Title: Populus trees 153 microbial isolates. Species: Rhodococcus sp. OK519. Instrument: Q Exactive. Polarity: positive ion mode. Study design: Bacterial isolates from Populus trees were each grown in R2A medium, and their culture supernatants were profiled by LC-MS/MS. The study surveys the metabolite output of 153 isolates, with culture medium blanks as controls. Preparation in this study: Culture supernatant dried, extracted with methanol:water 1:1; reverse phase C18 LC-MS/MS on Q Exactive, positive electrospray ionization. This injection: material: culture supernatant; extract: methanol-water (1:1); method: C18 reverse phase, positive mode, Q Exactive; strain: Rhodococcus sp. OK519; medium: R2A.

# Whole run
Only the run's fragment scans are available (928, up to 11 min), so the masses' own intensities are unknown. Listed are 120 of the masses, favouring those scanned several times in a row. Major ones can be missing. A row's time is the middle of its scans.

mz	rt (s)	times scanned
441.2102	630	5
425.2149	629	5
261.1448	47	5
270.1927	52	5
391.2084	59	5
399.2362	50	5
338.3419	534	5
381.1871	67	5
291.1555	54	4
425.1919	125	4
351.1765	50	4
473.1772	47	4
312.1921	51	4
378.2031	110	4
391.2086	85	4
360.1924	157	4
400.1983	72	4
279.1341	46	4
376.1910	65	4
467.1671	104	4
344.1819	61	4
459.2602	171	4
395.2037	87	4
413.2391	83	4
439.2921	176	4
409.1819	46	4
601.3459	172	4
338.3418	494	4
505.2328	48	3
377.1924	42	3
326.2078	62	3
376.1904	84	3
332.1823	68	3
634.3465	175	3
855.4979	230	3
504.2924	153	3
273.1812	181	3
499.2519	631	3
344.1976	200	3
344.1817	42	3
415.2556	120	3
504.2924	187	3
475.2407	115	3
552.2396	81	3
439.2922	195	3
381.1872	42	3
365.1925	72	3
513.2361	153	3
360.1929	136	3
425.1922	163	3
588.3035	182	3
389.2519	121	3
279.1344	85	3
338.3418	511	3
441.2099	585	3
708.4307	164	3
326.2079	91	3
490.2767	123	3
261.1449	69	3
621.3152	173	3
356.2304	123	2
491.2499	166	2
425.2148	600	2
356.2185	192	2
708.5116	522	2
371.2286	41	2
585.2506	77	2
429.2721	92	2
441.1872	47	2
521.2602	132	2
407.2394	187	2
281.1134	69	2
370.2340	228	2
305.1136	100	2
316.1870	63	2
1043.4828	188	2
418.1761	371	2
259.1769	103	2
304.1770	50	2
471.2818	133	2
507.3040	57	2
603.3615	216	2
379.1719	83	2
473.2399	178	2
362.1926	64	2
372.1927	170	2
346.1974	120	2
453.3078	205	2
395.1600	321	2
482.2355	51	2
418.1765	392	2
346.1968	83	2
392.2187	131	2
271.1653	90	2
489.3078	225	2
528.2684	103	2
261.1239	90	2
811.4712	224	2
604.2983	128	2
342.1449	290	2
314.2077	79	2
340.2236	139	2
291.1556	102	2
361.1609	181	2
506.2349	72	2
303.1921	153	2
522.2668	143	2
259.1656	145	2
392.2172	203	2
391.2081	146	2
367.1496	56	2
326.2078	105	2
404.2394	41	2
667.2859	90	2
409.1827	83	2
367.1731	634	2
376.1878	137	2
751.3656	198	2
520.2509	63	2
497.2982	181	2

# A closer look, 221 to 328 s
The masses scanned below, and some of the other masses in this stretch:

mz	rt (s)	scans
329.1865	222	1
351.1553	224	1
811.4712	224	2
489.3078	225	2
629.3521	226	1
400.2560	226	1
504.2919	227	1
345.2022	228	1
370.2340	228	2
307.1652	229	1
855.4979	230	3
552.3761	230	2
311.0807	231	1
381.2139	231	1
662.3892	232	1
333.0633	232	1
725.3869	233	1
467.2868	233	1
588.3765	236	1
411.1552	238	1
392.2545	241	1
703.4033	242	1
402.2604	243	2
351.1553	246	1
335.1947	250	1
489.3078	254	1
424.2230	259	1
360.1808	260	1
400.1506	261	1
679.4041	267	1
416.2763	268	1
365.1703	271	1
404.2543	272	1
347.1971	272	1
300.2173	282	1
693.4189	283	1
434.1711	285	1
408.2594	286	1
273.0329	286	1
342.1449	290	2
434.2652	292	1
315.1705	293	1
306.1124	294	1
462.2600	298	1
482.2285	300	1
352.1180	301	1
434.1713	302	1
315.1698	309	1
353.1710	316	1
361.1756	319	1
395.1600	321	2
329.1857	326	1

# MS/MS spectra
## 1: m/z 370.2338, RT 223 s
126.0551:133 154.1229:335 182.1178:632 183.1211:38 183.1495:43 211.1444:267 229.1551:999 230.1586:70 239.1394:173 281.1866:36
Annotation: Ion C18H32N3O5+, likely [M+H]+ of C18H31N3O5; structure open. (p = 0.97).
Peaks: 239.1394 C12H19N2O3+; 229.1551 C11H21N2O3+; 211.1444 C11H19N2O2+; 183.1495 C10H19N2O+; 182.1178 C10H16NO2+; 154.1229 C9H16NO+; 126.0551 C6H8NO2+

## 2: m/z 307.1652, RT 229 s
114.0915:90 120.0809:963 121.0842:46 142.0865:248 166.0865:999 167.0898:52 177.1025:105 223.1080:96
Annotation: Ion C16H23N2O4+, likely [M+H]+ of C16H22N2O4; structure open. (p = 0.84). Class: Carboxylic acids and derivatives.
Peaks: 223.1080 C11H15N2O3+ loss of C5H8O; 177.1025 C10H13N2O+; 166.0865 C9H12NO2+; 142.0865 C7H12NO2+; 114.0915 C6H12NO+

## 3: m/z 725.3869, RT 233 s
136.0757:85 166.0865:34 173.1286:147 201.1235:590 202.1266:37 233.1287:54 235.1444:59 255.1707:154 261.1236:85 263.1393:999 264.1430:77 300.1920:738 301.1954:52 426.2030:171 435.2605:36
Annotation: Ion C37H53N6O9+, likely [M+H]+ of C37H52N6O9; structure open. (p = 0.98). Class: Carboxylic acids and derivatives.
Chance of each structure for C37H52N6O9 [M+H]+: CC(C)CC(NC(=O)C(N)CO)C(=O)NC(C(=O)NC(Cc1ccc(O)cc1)C(=O)N1CCCC1C(=O)NC(Cc1ccccc1)C(=O)O)C(C)C (in silico) (10%); something else (90%)
Peaks: 426.2030 C23H28N3O5+; 300.1920 C14H26N3O4+; 263.1393 C14H19N2O3+; 261.1236 C14H17N2O3+; 255.1707 C13H23N2O3+; 235.1444 C13H19N2O2+; 233.1287 C13H17N2O2+; 201.1235 C9H17N2O3+; 173.1286 C8H17N2O2+; 136.0757 C8H10NO+

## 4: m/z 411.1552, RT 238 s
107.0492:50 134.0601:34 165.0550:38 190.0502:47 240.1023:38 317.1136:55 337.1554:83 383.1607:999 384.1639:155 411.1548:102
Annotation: Best ion formula, uncertain: C22H23N2O6+. (p = 0.69).
Peaks: 411.1548 precursor; 383.1607 C21H23N2O5+ loss of CO; 337.1554 C20H21N2O3+ loss of C2H2O3; 317.1136 C16H17N2O5+ loss of C6H6O; 190.0502 C10H8NO3+; 107.0492 C7H7O+

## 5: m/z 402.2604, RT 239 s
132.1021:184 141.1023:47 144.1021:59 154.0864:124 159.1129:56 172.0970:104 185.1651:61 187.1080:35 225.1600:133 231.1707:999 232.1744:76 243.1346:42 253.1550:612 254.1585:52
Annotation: Ion C19H36N3O6+, likely [M+H]+ of C19H35N3O6; structure open. (p = 0.99).
Peaks: 253.1550 C13H21N2O3+; 243.1346 C11H19N2O4+; 231.1707 C11H23N2O3+; 225.1600 C12H21N2O2+; 185.1651 C10H21N2O+; 172.0970 C8H14NO3+; 159.1129 C7H15N2O2+; 154.0864 C8H12NO2+; 144.1021 C7H14NO2+; 141.1023 C7H13N2O+; 132.1021 C6H14NO2+

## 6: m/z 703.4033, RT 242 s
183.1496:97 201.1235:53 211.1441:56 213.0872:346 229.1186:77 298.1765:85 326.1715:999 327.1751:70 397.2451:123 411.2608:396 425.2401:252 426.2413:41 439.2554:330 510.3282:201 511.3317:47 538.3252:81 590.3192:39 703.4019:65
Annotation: Ion C35H55N6O9+, likely [M+H]+ of C35H54N6O9; structure open. (p = 0.98).
Peaks: 703.4019 precursor; 538.3252 C26H44N5O7+; 510.3282 C25H44N5O6+; 439.2554 C21H35N4O6+; 425.2401 C20H33N4O6+; 326.1715 C15H24N3O5+; 298.1765 C14H24N3O4+; 229.1186 C10H17N2O4+; 213.0872 C9H13N2O4+; 211.1441 C11H19N2O2+; 201.1235 C9H17N2O3+; 183.1496 C10H19N2O+

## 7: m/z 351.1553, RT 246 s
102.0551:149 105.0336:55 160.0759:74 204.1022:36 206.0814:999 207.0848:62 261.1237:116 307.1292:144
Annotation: Ion C17H23N2O6+, likely [M+H]+ of C17H22N2O6; structure open. (p = 0.77).
Peaks: 307.1292 C15H19N2O5+ loss of C2H4O; 261.1237 C14H17N2O3+ loss of C3H6O3; 206.0814 C11H12NO3+; 160.0759 C10H10NO+; 105.0336 C7H5O+; 102.0551 C4H8NO2+

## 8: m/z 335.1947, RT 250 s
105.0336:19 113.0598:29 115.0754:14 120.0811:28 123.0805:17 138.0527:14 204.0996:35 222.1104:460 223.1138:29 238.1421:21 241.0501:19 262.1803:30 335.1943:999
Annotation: Best ion formula, uncertain: C16H28N2NaO4+. (p = 0.68).
Peaks: 335.1943 precursor; 262.1803 C16H24NO2+; 238.1421 C11H21NNaO3+ loss of C5H7NO; 222.1104 C10H17NNaO3+; 204.0996 C10H15NNaO2+; 113.0598 C6H9O2+; 105.0336 C7H5O+

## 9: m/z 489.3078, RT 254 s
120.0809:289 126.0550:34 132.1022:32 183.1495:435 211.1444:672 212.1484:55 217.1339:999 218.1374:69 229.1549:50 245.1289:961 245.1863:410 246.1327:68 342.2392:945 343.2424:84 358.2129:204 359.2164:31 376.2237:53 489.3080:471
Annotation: Ion C26H41N4O5+, likely [M+H]+ of C26H40N4O5; structure open. (p = 1.00). Class: Polypeptides.
Peaks: 489.3080 precursor; 376.2237 C20H30N3O4+; 358.2129 C20H28N3O3+; 342.2392 C17H32N3O4+; 245.1863 C12H25N2O3+; 245.1289 C14H17N2O2+; 229.1549 C11H21N2O3+; 217.1339 C13H17N2O+; 211.1444 C11H19N2O2+; 183.1495 C10H19N2O+

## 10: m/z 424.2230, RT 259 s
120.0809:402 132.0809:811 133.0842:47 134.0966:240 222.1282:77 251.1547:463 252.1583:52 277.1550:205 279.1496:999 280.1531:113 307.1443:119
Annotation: Ion C24H30N3O4+, likely [M+H]+ of C24H29N3O4; structure open. (p = 0.85). Class: Carboxylic acids and derivatives.
Peaks: 307.1443 C19H19N2O2+; 279.1496 C18H19N2O+; 277.1550 C15H21N2O3+; 251.1547 C17H19N2+; 222.1282 C16H16N+; 134.0966 C9H12N+; 132.0809 C9H10N+

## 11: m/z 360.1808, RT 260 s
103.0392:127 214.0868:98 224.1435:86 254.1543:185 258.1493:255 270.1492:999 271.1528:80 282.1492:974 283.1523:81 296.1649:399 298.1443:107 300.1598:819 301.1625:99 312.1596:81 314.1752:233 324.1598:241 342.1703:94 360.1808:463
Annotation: Ion C20H26NO5+, likely [M+H]+ of C20H25NO5; structure open. (p = 0.78).
Peaks: 360.1808 precursor; 342.1703 C20H24NO4+ loss of H2O; 324.1598 C20H22NO3+ loss of 2 H2O; 314.1752 C19H24NO3+ loss of CH2O2; 312.1596 C19H22NO3+ loss of CH4O2; 300.1598 C18H22NO3+ loss of C2H4O2; 298.1443 C18H20NO3+ loss of C2H6O2; 296.1649 C19H22NO2+ loss of CH2O2 + H2O; 282.1492 C18H20NO2+ loss of C2H6O3; 270.1492 C17H20NO2+ loss of C3H6O3; 258.1493 C16H20NO2+; 254.1543 C17H20NO+; 224.1435 C16H18N+; 214.0868 C13H12NO2+; 103.0392 C4H7O3+

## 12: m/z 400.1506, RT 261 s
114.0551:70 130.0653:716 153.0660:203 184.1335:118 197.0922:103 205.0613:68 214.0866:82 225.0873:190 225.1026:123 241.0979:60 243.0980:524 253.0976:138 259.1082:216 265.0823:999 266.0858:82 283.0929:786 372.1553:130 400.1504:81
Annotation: Best ion formula, uncertain: C20H22N3O6+. (p = 0.74).
Peaks: 400.1504 precursor; 372.1553 C19H22N3O5+ loss of CO; 283.0929 C12H15N2O6+; 265.0823 C12H13N2O5+; 259.1082 C14H15N2O3+; 253.0976 C15H13N2O2+; 243.0980 C10H15N2O5+; 241.0979 C14H13N2O2+; 225.1026 C14H13N2O+; 225.0873 C10H13N2O4+; 214.0866 C13H12NO2+; 205.0613 C10H9N2O3+; 197.0922 C9H13N2O3+; 153.0660 C7H9N2O2+; 130.0653 C9H8N+; 114.0551 C5H8NO2+

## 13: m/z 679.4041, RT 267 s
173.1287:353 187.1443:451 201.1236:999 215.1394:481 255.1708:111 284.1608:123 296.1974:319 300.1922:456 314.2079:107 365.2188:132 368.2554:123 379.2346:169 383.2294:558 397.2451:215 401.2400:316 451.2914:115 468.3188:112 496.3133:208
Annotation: Ion C33H55N6O9+, likely [M+H]+ of C33H54N6O9; structure open. (p = 0.98).
Peaks: 496.3133 C24H42N5O6+; 401.2400 C18H33N4O6+; 379.2346 C19H31N4O4+; 368.2554 C19H34N3O4+; 314.2079 C15H28N3O4+; 300.1922 C14H26N3O4+; 296.1974 C15H26N3O3+; 284.1608 C13H22N3O4+; 255.1708 C13H23N2O3+; 215.1394 C10H19N2O3+; 201.1236 C9H17N2O3+; 187.1443 C9H19N2O2+; 173.1287 C8H17N2O2+

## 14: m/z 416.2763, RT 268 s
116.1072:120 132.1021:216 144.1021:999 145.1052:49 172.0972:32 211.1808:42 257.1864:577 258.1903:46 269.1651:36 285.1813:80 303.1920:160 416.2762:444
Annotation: By mass alone: 144.1021 C7H14NO2+, 132.1021 C6H14NO2+, 116.1072 C6H14NO+. Formula candidates: C20H38N3O6+ 0.44.

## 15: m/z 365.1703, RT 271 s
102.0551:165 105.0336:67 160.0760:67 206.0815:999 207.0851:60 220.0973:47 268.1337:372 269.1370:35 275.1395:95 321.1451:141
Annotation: Best ion formula, uncertain: C18H25N2O6+. A better scan would help confirm this. (p = 0.85).
Peaks: 321.1451 C16H21N2O5+ loss of C2H4O; 275.1395 C15H19N2O3+ loss of C3H6O3; 268.1337 C17H18NO2+; 220.0973 C12H14NO3+; 206.0815 C11H12NO3+; 160.0760 C10H10NO+; 105.0336 C7H5O+; 102.0551 C4H8NO2+

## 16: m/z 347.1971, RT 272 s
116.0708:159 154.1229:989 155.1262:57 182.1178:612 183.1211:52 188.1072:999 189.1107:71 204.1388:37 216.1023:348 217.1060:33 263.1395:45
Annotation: Ion C19H27N2O4+, likely [M+H]+ of C19H26N2O4; structure open. (p = 0.96).
Peaks: 263.1395 C14H19N2O3+ loss of C5H8O; 216.1023 C13H14NO2+; 188.1072 C12H14NO+; 182.1178 C10H16NO2+; 154.1229 C9H16NO+; 116.0708 C5H10NO2+

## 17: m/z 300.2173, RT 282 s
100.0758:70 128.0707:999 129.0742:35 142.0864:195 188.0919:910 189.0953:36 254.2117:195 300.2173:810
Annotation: Ion C16H30NO4+, likely [M+H]+ of C16H29NO4; structure open. (p = 0.99). Class: Carboxylic acids and derivatives.
Chance of each structure for C16H29NO4 [M+H]+: 4-(2-ethylhexoxy)-4-oxo-2-pyrrolidin-1-ylbutanoic acid, CCCCC(CC)COC(=O)CC(C(=O)O)N1CCCC1 (22%); CCCCC(CC)COC(=O)CCN1CCCC1C(=O)O (in silico) (8%); something else (70%)
Peaks: 300.2173 precursor; 254.2117 C15H28NO2+ loss of CH2O2; 188.0919 C8H14NO4+; 142.0864 C7H12NO2+; 128.0707 C6H10NO2+; 100.0758 C5H10NO+

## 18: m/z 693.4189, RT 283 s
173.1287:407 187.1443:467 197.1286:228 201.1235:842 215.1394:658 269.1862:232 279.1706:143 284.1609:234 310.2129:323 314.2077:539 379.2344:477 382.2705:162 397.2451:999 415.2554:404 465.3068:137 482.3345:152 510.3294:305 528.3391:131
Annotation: Ion C34H57N6O9+, likely [M+H]+ of C34H56N6O9; structure open. (p = 0.98).
Peaks: 528.3391 C25H46N5O7+; 510.3294 C25H44N5O6+; 415.2554 C19H35N4O6+; 382.2705 C20H36N3O4+; 314.2077 C15H28N3O4+; 310.2129 C16H28N3O3+; 284.1609 C13H22N3O4+; 279.1706 C15H23N2O3+; 269.1862 C14H25N2O3+; 215.1394 C10H19N2O3+; 201.1235 C9H17N2O3+; 197.1286 C10H17N2O2+; 187.1443 C9H19N2O2+; 173.1287 C8H17N2O2+

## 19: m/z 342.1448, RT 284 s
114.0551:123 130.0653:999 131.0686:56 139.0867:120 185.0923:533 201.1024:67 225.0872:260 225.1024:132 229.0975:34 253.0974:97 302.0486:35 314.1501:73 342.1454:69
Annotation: Ion C18H20N3O4+, likely [M+H]+ of C18H19N3O4; structure open. (p = 0.92).
Peaks: 342.1454 precursor; 314.1501 C17H20N3O3+ loss of CO; 253.0974 C15H13N2O2+ loss of C3H7NO2; 225.1024 C14H13N2O+; 225.0872 C10H13N2O4+; 201.1024 C12H13N2O+; 185.0923 C8H13N2O3+; 139.0867 C7H11N2O+; 130.0653 C9H8N+; 114.0551 C5H8NO2+

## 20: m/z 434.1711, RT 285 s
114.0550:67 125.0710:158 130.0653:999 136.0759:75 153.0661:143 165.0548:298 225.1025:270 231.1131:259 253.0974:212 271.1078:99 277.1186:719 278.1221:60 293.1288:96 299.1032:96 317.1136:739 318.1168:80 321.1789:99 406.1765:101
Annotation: Ion C24H24N3O5+, likely [M+H]+ of C24H23N3O5; structure open. (p = 0.96).
Peaks: 406.1765 C23H24N3O4+ loss of CO; 317.1136 C16H17N2O5+; 299.1032 C16H15N2O4+; 293.1288 C18H17N2O2+; 277.1186 C14H17N2O4+; 271.1078 C15H15N2O3+; 253.0974 C15H13N2O2+; 231.1131 C13H15N2O2+; 225.1025 C14H13N2O+; 165.0548 C9H9O3+; 153.0661 C7H9N2O2+; 136.0759 C8H10NO+; 130.0653 C9H8N+; 125.0710 C6H9N2O+; 114.0550 C5H8NO2+

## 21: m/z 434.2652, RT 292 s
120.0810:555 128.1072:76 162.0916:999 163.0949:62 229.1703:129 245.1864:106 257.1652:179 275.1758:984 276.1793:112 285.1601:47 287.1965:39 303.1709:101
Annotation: Ion C23H36N3O5+, likely [M+H]+ of C23H35N3O5; structure open. (p = 0.99).
Peaks: 303.1709 C17H23N2O3+; 285.1601 C17H21N2O2+; 275.1758 C16H23N2O2+; 257.1652 C16H21N2O+; 245.1864 C12H25N2O3+; 229.1703 C15H21N2+; 162.0916 C10H12NO+; 128.1072 C7H14NO+

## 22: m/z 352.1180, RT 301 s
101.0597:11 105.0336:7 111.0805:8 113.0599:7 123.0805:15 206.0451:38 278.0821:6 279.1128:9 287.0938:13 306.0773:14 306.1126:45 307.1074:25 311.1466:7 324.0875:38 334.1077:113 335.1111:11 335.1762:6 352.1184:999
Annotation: Ion C20H18NO5+, likely [M+H]+ of C20H17NO5; structure open. (p = 0.92).
Chance of each structure for C20H17NO5 [M+H]+: CCOc1c(C(=O)O)oc2c3cc(OC)ccc3n(-c3ccccc3)c12 (32%); CCn1c(-c2ccccc2)c(C(=O)O)c(=O)c2cccc(CC(=O)O)c21 (4%); CCOc1cc(C=C2N=C(c3ccccc3)OC2=O)ccc1CC(=O)O (4%); something else (60%)
Peaks: 352.1184 precursor; 334.1077 C20H16NO4+ loss of H2O; 324.0875 C18H14NO5+ loss of C2H4; 306.1126 C19H16NO3+ loss of CH2O2; 306.0773 C18H12NO4+ loss of C2H6O; 287.0938 C19H13NO2+•; 278.0821 C17H12NO3+ loss of C3H6O2; 206.0451 C10H8NO4+; 123.0805 C8H11O+; 113.0599 C6H9O2+; 111.0805 C7H11O+; 105.0336 C7H5O+; 101.0597 C5H9O2+

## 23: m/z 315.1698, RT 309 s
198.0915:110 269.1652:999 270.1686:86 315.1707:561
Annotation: Ion C18H23N2O3+, likely [M+H]+ of C18H22N2O3; structure open. (p = 0.99).
Chance of each structure for C18H22N2O3 [M+H]+: Cc1nc2ccccc2c(C)c1CC(=O)NC(C(=O)O)C(C)C (13%); something else (87%)
Peaks: 315.1707 precursor; 269.1652 C17H21N2O+ loss of CH2O2; 198.0915 C13H12NO+

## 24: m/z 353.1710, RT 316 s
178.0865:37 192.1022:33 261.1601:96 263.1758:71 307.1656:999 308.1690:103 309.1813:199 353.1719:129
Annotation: Ion C20H26NaO4+, likely [M+Na]+ of C20H26O4; structure open.

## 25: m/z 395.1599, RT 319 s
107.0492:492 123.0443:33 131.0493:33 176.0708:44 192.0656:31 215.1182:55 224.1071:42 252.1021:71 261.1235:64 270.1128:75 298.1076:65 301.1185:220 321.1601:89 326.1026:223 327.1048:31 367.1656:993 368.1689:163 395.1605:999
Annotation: Ion C22H23N2O5+, likely [M+H]+ of C22H22N2O5; structure open. (p = 0.96). Class: Carboxylic acids and derivatives.
Peaks: 395.1605 precursor; 367.1656 C21H23N2O4+ loss of CO; 326.1026 C18H16NO5+ loss of C4H7N; 321.1601 C20H21N2O2+ loss of C2H2O3; 301.1185 C16H17N2O4+ loss of C6H6O; 298.1076 C17H16NO4+ loss of C5H7NO; 270.1128 C16H16NO3+; 261.1235 C14H17N2O3+; 252.1021 C16H14NO2+; 224.1071 C15H14NO+; 215.1182 C13H15N2O+; 176.0708 C10H10NO2+; 107.0492 C7H7O+

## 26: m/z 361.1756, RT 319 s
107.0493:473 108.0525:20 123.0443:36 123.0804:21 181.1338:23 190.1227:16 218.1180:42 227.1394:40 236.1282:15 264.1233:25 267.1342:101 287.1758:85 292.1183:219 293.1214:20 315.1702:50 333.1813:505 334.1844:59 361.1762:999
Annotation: Ion C19H25N2O5+, likely [M+H]+ of C19H24N2O5; structure open. (p = 0.85).
Peaks: 361.1762 precursor; 333.1813 C18H25N2O4+ loss of CO; 315.1702 C18H23N2O3+ loss of CH2O2; 292.1183 C15H18NO5+ loss of C4H7N; 287.1758 C17H23N2O2+ loss of C2H2O3; 267.1342 C13H19N2O4+ loss of C6H6O; 264.1233 C14H18NO4+ loss of C5H7NO; 227.1394 C11H19N2O3+; 218.1180 C13H16NO2+; 181.1338 C10H17N2O+; 123.0804 C8H11O+; 123.0443 C7H7O2+; 107.0493 C7H7O+

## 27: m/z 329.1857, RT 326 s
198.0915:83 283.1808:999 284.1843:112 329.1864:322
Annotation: Ion C19H25N2O3+, likely [M+H]+ of C19H24N2O3; structure open. (p = 0.95). Class: Carboxylic acids and derivatives.
Peaks: 329.1864 precursor; 283.1808 C18H23N2O+ loss of CH2O2; 198.0915 C13H12NO+

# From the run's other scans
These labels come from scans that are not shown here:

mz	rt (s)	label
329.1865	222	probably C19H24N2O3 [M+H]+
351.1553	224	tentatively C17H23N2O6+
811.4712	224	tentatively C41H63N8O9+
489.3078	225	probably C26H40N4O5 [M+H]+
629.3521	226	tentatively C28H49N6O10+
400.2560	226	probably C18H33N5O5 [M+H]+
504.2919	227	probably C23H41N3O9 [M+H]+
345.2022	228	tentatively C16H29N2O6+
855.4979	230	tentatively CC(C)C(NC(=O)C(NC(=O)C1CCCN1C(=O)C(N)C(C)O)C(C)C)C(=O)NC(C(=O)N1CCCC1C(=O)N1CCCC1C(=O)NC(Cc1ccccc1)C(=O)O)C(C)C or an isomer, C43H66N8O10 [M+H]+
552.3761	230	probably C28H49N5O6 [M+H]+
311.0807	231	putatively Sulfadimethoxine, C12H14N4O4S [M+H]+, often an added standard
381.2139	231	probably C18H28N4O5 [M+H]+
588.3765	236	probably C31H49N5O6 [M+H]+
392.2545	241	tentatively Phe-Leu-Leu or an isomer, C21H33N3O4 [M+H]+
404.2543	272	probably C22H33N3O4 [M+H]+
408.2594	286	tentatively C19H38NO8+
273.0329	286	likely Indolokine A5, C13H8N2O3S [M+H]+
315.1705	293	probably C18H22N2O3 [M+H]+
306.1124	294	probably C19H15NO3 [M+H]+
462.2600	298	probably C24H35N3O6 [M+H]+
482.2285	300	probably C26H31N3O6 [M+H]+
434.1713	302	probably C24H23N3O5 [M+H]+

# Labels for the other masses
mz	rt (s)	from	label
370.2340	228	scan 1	probably C18H31N3O5 [M+H]+
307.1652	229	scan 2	probably C16H22N2O4 [M+H]+
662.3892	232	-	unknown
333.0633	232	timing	probably [M+Na]+ of the molecule that gives 311.0807 (putatively Sulfadimethoxine), often an added standard
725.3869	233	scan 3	probably C37H52N6O9 [M+H]+
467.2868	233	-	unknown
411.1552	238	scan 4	tentatively C22H23N2O6+
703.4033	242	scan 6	probably C35H54N6O9 [M+H]+
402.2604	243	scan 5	probably C19H35N3O6 [M+H]+
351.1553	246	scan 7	probably C17H22N2O6 [M+H]+
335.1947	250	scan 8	tentatively C16H28N2NaO4+
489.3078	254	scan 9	probably C26H40N4O5 [M+H]+
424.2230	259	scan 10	probably C24H29N3O4 [M+H]+
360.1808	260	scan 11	probably C20H25NO5 [M+H]+
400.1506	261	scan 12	tentatively C20H22N3O6+
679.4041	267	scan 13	probably C33H54N6O9 [M+H]+
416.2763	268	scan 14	unknown
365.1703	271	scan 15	tentatively C18H25N2O6+
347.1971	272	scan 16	probably C19H26N2O4 [M+H]+
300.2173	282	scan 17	probably C16H29NO4 [M+H]+
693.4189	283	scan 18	probably C34H56N6O9 [M+H]+
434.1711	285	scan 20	probably C24H23N3O5 [M+H]+
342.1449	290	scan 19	probably C18H19N3O4 [M+H]+
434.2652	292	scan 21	probably C23H35N3O5 [M+H]+
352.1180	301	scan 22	probably C20H17NO5 [M+H]+
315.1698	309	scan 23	probably C18H22N2O3 [M+H]+
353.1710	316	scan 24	probably C20H26O4 [M+Na]+
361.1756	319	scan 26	probably C19H24N2O5 [M+H]+
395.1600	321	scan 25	probably C22H22N2O5 [M+H]+
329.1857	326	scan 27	probably C19H24N2O3 [M+H]+

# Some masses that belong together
- At 231 s, 2 masses probably come from one molecule, putatively Sulfadimethoxine (C12H14N4O4S), often an added standard: 311.0807 [M+H]+ and 333.0633 [M+Na]+.